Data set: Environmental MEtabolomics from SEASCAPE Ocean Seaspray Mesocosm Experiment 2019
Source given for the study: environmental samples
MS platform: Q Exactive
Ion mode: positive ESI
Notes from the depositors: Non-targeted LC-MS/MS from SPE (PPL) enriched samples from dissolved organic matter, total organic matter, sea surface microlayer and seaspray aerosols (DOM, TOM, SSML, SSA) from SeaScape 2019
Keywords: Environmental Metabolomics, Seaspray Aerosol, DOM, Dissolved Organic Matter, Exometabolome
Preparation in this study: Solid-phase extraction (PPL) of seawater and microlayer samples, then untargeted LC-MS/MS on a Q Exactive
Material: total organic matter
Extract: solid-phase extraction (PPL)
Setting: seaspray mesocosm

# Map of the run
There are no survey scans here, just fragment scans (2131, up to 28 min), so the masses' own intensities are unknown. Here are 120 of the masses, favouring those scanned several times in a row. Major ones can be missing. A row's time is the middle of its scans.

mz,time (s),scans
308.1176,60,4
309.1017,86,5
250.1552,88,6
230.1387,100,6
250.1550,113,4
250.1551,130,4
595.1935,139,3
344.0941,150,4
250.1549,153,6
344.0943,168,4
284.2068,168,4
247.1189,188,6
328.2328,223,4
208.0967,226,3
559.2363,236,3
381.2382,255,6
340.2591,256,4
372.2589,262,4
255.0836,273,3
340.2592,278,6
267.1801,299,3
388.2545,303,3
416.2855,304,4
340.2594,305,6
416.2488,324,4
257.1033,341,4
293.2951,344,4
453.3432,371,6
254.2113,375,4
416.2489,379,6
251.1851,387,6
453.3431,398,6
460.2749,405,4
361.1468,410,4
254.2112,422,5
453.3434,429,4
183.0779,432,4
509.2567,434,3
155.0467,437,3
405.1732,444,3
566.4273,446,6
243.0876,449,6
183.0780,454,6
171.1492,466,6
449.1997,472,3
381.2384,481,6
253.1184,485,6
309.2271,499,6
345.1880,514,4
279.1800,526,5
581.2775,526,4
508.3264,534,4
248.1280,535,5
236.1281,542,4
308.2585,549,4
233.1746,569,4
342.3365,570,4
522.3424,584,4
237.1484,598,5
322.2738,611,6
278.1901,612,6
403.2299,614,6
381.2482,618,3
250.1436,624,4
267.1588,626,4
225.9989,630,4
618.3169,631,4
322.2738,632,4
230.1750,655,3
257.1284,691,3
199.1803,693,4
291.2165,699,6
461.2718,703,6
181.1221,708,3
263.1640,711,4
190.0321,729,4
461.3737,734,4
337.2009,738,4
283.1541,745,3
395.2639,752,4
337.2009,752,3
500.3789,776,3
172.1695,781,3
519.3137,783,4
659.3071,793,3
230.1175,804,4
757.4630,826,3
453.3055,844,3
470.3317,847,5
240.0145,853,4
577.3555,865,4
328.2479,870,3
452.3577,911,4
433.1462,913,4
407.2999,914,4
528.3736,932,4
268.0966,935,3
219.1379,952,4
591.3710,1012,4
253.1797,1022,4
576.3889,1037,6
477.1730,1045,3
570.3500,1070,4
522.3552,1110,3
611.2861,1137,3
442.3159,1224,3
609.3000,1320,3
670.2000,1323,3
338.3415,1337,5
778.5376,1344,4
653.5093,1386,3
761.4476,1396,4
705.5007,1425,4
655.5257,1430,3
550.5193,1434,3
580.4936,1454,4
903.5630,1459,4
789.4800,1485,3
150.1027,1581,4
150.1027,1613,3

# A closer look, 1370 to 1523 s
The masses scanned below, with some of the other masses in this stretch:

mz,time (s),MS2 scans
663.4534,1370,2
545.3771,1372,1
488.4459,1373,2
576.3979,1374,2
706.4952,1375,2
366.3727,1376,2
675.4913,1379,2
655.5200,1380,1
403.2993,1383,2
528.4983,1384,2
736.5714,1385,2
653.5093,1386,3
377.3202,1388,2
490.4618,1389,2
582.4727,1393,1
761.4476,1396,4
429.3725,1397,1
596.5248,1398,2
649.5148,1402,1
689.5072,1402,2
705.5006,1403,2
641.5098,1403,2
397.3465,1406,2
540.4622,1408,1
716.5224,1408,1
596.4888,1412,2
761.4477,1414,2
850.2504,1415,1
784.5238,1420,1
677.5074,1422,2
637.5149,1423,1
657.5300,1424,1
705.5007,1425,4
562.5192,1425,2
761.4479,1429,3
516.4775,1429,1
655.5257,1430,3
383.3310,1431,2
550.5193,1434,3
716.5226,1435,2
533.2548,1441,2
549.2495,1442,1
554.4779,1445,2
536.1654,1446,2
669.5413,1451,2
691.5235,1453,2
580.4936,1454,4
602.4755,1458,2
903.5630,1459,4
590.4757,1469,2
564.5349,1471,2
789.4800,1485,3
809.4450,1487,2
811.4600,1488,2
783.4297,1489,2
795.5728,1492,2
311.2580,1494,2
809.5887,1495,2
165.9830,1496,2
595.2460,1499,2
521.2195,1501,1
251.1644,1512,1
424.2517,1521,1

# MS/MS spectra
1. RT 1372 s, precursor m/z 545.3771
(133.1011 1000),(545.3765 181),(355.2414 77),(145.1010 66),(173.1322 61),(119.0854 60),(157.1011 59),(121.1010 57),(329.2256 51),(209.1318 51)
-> C40H49O+; most likely C40H48O as [M+H]+. No structure assigned.
Assigned peaks:
545.3765: C40H49O+ (precursor)
355.2414: C27H31+
329.2256: C25H29+
209.1318: C16H17+
173.1322: C13H17+
157.1011: C12H13+
145.1010: C11H13+
133.1011: C10H13+
121.1010: C9H13+
119.0854: C9H11+

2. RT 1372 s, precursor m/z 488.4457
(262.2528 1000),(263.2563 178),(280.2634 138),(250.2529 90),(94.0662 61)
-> Probably Cer 32:3;O2, C32H59NO3, as [M+H-H2O]+.
Assigned peaks:
280.2634: C18H34NO+
262.2528: C18H32N+
250.2529: C17H32N+

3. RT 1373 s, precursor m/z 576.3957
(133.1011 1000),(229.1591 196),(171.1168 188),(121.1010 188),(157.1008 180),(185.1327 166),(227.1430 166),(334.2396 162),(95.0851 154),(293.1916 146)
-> By mass alone: 171.1168 C13H15+, 157.1008 C12H13+, 133.1011 C10H13+, 121.1010 C9H13+, 95.0851 C7H11+.

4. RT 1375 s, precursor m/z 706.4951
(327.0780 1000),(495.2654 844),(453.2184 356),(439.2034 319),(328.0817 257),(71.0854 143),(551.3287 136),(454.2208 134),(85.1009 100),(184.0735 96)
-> By mass alone: 85.1009 C6H13+, 71.0854 C5H11+.

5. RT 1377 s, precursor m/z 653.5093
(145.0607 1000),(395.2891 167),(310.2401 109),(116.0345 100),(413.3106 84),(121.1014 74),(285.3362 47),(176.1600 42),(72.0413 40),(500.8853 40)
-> C37H69N2O7+; most likely C37H68N2O7 as [M+H]+. No structure assigned.
Assigned peaks:
310.2401: C21H30N2+•
145.0607: C5H9N2O3+
121.1014: C9H13+
116.0345: C4H6NO3+
Structure candidates for C37H68N2O7 [M+H]+, most likely first:
CC(C)CCCCCCCC=CCCC(=O)OC(CCCCCCCCCCCC(C)C)CC(=O)NCC(=O)NC(CO)C(=O)O (0.46)
CCCCCC=CCCCCCCCC(=O)OC(CCCCCCCC)CCCCCCCC(=O)NCC(=O)NC(CO)C(=O)O (0.09)
none of these (0.45)

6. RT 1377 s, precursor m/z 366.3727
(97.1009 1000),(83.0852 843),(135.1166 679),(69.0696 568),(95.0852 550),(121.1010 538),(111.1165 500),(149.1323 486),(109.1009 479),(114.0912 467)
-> Tentatively the lipid FA 24:1 amide (C24H47NO, [M+H]+).
Assigned peaks:
149.1323: C11H17+
135.1166: C10H15+
121.1010: C9H13+
114.0912: C6H12NO+
111.1165: C8H15+
109.1009: C8H13+
97.1009: C7H13+
95.0852: C7H11+
83.0852: C6H11+
69.0696: C5H9+

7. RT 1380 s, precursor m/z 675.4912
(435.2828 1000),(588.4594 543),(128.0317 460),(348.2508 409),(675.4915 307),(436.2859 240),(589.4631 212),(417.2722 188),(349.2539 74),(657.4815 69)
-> [M+Na]+ of C37H68N2O7; a weak lead is CC(C)CCCCCCCC=CCCC(=O)OC(CCCCCCCCCCCC(C)C)CC(=O)NCC(=O)NC(CO)C(=O)O or something close to it.
Assigned peaks:
675.4915: C37H68N2NaO7+ (precursor)
657.4815: C37H66N2NaO6+ loss of H2O
588.4594: C34H63NNaO5+ loss of C3H5NO2
435.2828: C22H40N2NaO5+
417.2722: C22H38N2NaO4+
348.2508: C19H35NNaO3+
128.0317: C3H7NNaO3+
Structure candidates for C37H68N2O7 [M+Na]+, most likely first:
CC(C)CCCCCCCC=CCCC(=O)OC(CCCCCCCCCCCC(C)C)CC(=O)NCC(=O)NC(CO)C(=O)O (0.41)
CCCCCC=CCCCCCCCC(=O)OC(CCCCCCCC)CCCCCCCC(=O)NCC(=O)NC(CO)C(=O)O (0.10)
CCCCCC=CCCCCCCCC(=O)OC(CCCCCCC)CCCCCCCCC(=O)NCC(=O)NC(CO)C(=O)O (in silico) (0.04)
none of these (0.45)

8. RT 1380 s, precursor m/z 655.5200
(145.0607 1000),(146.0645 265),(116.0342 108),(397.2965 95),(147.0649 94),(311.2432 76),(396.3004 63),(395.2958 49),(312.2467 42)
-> By mass alone: 145.0607 C5H9N2O3+, 116.0342 C4H6NO3+.

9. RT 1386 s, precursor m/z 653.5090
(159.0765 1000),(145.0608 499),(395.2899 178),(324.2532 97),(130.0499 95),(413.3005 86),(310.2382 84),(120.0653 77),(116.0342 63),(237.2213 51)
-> C37H69N2O7+; most likely C37H68N2O7 as [M+H]+. No structure assigned.
Assigned peaks:
413.3005: C22H41N2O5+
395.2899: C22H39N2O4+
324.2532: C19H34NO3+
310.2382: C18H32NO3+
237.2213: C16H29O+
159.0765: C6H11N2O3+
145.0608: C5H9N2O3+
130.0499: C5H8NO3+
120.0653: C4H10NO3+
116.0342: C4H6NO3+
Structure candidates for C37H68N2O7 [M+H]+, most likely first:
CC(C)CCCCCCCC=CCCC(=O)OC(CCCCCCCCCCCC(C)C)CC(=O)NCC(=O)NC(CO)C(=O)O (0.46)
CCCCCC=CCCCCCCCC(=O)OC(CCCCCCCC)CCCCCCCC(=O)NCC(=O)NC(CO)C(=O)O (0.09)
none of these (0.45)

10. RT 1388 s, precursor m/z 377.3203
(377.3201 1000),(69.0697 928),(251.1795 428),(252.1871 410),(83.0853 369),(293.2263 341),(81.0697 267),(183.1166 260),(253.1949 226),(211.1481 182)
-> The ion is C28H41+.
Assigned peaks:
377.3201: C28H41+ (precursor)
293.2263: C22H29+ loss of C6H12
253.1949: C19H25+
252.1871: C19H24+•
251.1795: C19H23+
211.1481: C16H19+
183.1166: C14H15+
83.0853: C6H11+
81.0697: C6H9+
69.0697: C5H9+

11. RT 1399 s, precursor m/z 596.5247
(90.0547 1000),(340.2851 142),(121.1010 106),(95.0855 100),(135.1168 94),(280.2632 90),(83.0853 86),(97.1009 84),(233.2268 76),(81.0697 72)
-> The ion is C36H70NO5+.
Assigned peaks:
340.2851: C20H38NO3+
280.2632: C18H34NO+
233.2268: C17H29+
135.1168: C10H15+
121.1010: C9H13+
97.1009: C7H13+
95.0855: C7H11+
90.0547: C3H8NO2+
83.0853: C6H11+
81.0697: C6H9+

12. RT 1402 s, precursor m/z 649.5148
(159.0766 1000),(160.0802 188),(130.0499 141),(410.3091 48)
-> The ion is C38H69N2O6+. This ion alone may not settle the call.
Assigned peaks:
159.0766: C6H11N2O3+
130.0499: C5H8NO3+

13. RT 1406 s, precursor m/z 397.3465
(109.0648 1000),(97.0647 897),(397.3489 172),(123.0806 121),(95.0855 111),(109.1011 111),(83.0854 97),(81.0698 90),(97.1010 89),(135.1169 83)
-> C28H45O+; most likely C28H44O as [M+H]+. No structure assigned.
Assigned peaks:
397.3489: C28H45O+ (precursor)
135.1169: C10H15+
123.0806: C8H11O+
109.1011: C8H13+
109.0648: C7H9O+
97.1010: C7H13+
97.0647: C6H9O+
95.0855: C7H11+
83.0854: C6H11+
81.0698: C6H9+

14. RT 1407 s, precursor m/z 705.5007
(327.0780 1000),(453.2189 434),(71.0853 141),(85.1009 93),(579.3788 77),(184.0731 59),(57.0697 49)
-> Tentative composition C45H70O4P+. Class: Organic phosphoric acids and derivatives.
Assigned peaks:
453.2189: C27H34O4P+
327.0780: C18H16O4P+
85.1009: C6H13+
71.0853: C5H11+
57.0697: C4H9+
Structure candidates for C45H69O4P [M+H]+, most likely first:
tris(2-nonylphenyl) phosphate, CCCCCCCCCc1ccccc1OP(=O)(Oc1ccccc1CCCCCCCCC)Oc1ccccc1CCCCCCCCC (0.09)
tris[2-(7-methyloctyl)phenyl] phosphate, CC(C)CCCCCCc1ccccc1OP(=O)(Oc1ccccc1CCCCCCC(C)C)Oc1ccccc1CCCCCCC(C)C (0.07)
tris(4-nonylphenyl) phosphate, CCCCCCCCCc1ccc(OP(=O)(Oc2ccc(CCCCCCCCC)cc2)Oc2ccc(CCCCCCCCC)cc2)cc1 (0.07)
CCCCCCC(C)(C)c1ccc(OP(=O)(Oc2ccc(C(C)(C)CCCCCC)cc2)Oc2ccc(C(C)(C)CCCCCC)cc2)cc1 (in silico) (0.04)
none of these (0.73)

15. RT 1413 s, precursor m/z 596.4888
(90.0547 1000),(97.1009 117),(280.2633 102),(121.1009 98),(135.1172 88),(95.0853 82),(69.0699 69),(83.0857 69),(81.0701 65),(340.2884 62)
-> Tentative composition C35H66NO6+.
Assigned peaks:
280.2633: C18H34NO+
135.1172: C10H15+
121.1009: C9H13+
97.1009: C7H13+
95.0853: C7H11+
83.0857: C6H11+
81.0701: C6H9+
69.0699: C5H9+

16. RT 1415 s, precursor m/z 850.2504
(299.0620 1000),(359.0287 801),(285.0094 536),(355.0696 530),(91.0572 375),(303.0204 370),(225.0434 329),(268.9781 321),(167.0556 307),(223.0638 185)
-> Reads as siloxane background ion.

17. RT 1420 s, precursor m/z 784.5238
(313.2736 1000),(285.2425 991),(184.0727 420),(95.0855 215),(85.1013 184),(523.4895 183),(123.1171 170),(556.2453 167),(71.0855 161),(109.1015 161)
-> By mass alone: 123.1171 C9H15+, 109.1015 C8H13+, 95.0855 C7H11+, 85.1013 C6H13+, 71.0855 C5H11+.

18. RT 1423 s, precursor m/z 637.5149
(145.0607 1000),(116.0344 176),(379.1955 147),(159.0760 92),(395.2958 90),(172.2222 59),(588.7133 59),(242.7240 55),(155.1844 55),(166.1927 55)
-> The ion is C37H69N2O6+. This ion alone may not settle the call.
Assigned peaks:
159.0760: C6H11N2O3+
145.0607: C5H9N2O3+
116.0344: C4H6NO3+

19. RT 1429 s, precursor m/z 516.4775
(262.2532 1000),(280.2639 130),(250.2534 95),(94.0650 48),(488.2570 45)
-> The ion is C34H62NO2+.
Assigned peaks:
280.2639: C18H34NO+
262.2532: C18H32N+
250.2534: C17H32N+
94.0650: C6H8N+

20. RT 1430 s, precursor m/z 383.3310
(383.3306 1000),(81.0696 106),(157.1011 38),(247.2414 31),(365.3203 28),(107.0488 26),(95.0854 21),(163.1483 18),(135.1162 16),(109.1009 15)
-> C27H43O+; most likely C27H42O as [M+H]+. No structure assigned. Class: Steroids and steroid derivatives.
Assigned peaks:
383.3306: C27H43O+ (precursor)
365.3203: C27H41+ loss of H2O
247.2414: C18H31+
163.1483: C12H19+
157.1011: C12H13+
135.1162: C10H15+
109.1009: C8H13+
107.0488: C7H7O+
95.0854: C7H11+
81.0696: C6H9+
Structure candidates, most likely first:
3,5-cholestadien-7-one, CC(C)CCCC(C)C1CCC2C3C(=O)C=C4C=CCCC4(C)C3CCC12C as [M+H]+ (0.51)
CC(C)CCCC(C)C1CCC2C3=CC=C4CC(=O)CCC4(C)C3CCC21C as [M+H]+ (0.13)
7-Oxocholesterol, CC(C)CCCC(C)C1CCC2C3C(=O)C=C4CC(O)CCC4(C)C3CCC12C as [M+H-H2O]+ (0.04)
CC(C)CCCC(C)C1CCC2C3C(C=O)=C4C=CCCC4(C)C3CCC12C as [M+H]+ (0.04)
none of these (0.28)

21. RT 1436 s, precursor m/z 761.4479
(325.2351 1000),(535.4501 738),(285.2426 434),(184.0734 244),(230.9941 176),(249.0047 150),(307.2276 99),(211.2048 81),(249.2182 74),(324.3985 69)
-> C37H70NaO12S+; most likely C37H70O12S as [M+Na]+. No structure assigned. Class: Glycerolipids. A better scan would help confirm this.
Assigned peaks:
535.4501: C32H64NaO2S+
325.2351: C17H34NaO4+
307.2276: C19H31O3+
285.2426: C17H33O3+
249.2182: C15H30NaO+
249.0047: C6H10NaO7S+
230.9941: C6H8NaO6S+
211.2048: C14H27O+

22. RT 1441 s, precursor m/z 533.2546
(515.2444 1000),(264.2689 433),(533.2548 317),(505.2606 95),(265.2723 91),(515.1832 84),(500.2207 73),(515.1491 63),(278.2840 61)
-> Tentative composition C33H33N4O3+.
Assigned peaks:
533.2548: C33H33N4O3+ (precursor)
515.2444: C33H31N4O2+ loss of H2O
505.2606: C32H33N4O2+ loss of CO
Structure candidates for C33H32N4O3 [M+H]+, most likely first:
C=CC1=C(C)C2=NC1=CC1=NC(=CC3=C(C)C4=C(O)C5(O)C(=O)CCC6C(=C5C4=N3)NC(=C2)C6C)C(CC)=C1C (0.13)
none of these (0.87)

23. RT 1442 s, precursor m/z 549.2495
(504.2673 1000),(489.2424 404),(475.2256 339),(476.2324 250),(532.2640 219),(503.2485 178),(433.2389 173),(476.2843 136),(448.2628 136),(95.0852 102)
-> By mass alone: 95.0852 C7H11+.

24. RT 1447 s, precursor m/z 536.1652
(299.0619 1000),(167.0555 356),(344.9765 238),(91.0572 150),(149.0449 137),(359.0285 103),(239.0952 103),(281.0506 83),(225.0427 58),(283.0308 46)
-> Reads as siloxane background ion.

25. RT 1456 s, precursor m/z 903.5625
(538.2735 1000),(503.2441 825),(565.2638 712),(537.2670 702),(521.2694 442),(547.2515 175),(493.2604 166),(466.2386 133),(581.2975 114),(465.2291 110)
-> [M+H]+ of C55H74N4O7; a weak lead is C=Cc1c(C)c2cc3nc(c4c5nc(cc6[nH]c(cc1[nH]2)c(C)c6CC)C(C)=C5C(=O)OC4(O)C(=O)OC)C(CCC(=O)OCC=C(C)CCCC(C)CCCC(C)CCCC(C)C)C3C or something close to it. A better scan would help confirm this.
Assigned peaks:
581.2975: C31H41N4O7+
565.2638: C30H37N4O7+
538.2735: C38H36NO2+
537.2670: C38H35NO2+•
521.2694: C35H37O4+
493.2604: C31H33N4O2+
466.2386: C31H32NO3+
465.2291: C29H29N4O2+

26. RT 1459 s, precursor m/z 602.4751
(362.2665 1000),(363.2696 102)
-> Tentative composition C35H65NNaO5+.
Assigned peaks:
362.2665: C20H37NNaO3+
Structure candidates for C35H65NO5 [M+Na]+, most likely first:
COC(=O)CNC(=O)CC(CCCCCCCCCCCC(C)C)OC(=O)CCC=CCCCCCCCC(C)C (0.13)
none of these (0.87)

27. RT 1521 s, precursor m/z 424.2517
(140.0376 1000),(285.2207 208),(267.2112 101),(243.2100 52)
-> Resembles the [M+H-H2O]+ spectrum of a known compound (CC(CCC(=O)N(C)CCS(=O)(=O)O)C1CCC2C3CCC4CC(O)CCC4(C)C3CCC12C, m/z 480.3142); the precursor differs by -C4H8. Ion formula C23H38NO4S+. Treat the relationship as a lead only.
Assigned peaks:
285.2207: C20H29O+
267.2112: C20H27+
140.0376: C3H10NO3S+

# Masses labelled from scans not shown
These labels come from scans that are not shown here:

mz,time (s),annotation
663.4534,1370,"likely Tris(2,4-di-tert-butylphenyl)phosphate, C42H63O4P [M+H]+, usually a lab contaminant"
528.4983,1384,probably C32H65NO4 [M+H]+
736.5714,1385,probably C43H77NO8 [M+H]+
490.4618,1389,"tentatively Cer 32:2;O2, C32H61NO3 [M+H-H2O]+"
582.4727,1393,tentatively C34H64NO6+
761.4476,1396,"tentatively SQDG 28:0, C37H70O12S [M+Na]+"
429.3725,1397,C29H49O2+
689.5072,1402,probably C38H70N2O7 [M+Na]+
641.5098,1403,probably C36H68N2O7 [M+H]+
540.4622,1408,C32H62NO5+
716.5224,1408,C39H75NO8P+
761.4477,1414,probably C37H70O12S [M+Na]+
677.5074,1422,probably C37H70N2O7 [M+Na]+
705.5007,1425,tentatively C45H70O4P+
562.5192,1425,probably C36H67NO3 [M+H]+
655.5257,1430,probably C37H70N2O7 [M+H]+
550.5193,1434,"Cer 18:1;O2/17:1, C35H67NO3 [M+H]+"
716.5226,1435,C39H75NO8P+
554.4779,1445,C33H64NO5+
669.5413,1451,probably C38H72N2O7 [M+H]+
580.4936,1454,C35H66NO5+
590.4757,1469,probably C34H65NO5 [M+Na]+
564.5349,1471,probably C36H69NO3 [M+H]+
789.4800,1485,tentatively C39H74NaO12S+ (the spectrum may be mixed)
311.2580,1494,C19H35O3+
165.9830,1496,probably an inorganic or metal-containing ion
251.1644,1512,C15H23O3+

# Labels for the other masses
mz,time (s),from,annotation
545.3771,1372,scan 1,probably C40H48O [M+H]+
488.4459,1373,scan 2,"likely Cer 32:3;O2, C32H59NO3 [M+H-H2O]+"
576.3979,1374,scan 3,unknown
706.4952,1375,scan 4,unknown
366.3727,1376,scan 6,"tentatively FA 24:1 amide, C24H47NO [M+H]+, usually a lab contaminant"
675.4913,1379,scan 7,"tentatively CC(C)CCCCCCCC=CCCC(=O)OC(CCCCCCCCCCCC(C)C)CC(=O)NCC(=O)NC(CO)C(=O)O or an isomer, C37H68N2O7 [M+Na]+"
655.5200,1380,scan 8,unknown
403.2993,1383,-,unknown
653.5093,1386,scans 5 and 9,probably C37H68N2O7 [M+H]+
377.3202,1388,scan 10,C28H41+
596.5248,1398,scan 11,C36H70NO5+
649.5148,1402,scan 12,probably C38H69N2O6+
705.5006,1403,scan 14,tentatively C45H70O4P+
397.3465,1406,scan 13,probably C28H44O [M+H]+
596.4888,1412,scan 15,tentatively C35H66NO6+
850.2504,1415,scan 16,probably a siloxane background ion
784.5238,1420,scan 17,unknown
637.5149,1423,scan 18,probably C37H69N2O6+
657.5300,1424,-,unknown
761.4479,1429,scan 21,probably C37H70O12S [M+Na]+
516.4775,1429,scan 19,C34H62NO2+
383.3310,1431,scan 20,probably C27H42O [M+H]+
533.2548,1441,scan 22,tentatively C33H33N4O3+
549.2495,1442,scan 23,unknown
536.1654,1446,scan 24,probably a siloxane background ion
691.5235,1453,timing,probably [M+Na]+ of the molecule that gives 669.5413 (C38H72N2O7)
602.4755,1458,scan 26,tentatively C35H65NNaO5+
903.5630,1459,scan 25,"tentatively C=Cc1c(C)c2cc3nc(c4c5nc(cc6[nH]c(cc1[nH]2)c(C)c6CC)C(C)=C5C(=O)OC4(O)C(=O)OC)C(CCC(=O)OCC=C(C)CCCC(C)CCCC(C)CCCC(C)C)C3C or an isomer, C55H74N4O7 [M+H]+"
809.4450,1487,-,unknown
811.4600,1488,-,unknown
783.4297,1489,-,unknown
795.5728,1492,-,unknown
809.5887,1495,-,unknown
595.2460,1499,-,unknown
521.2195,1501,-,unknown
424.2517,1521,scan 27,C23H38NO4S+

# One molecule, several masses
- At 1451 s, 2 masses probably come from one molecule, C38H72N2O7: 669.5413 [M+H]+ and 691.5235 [M+Na]+.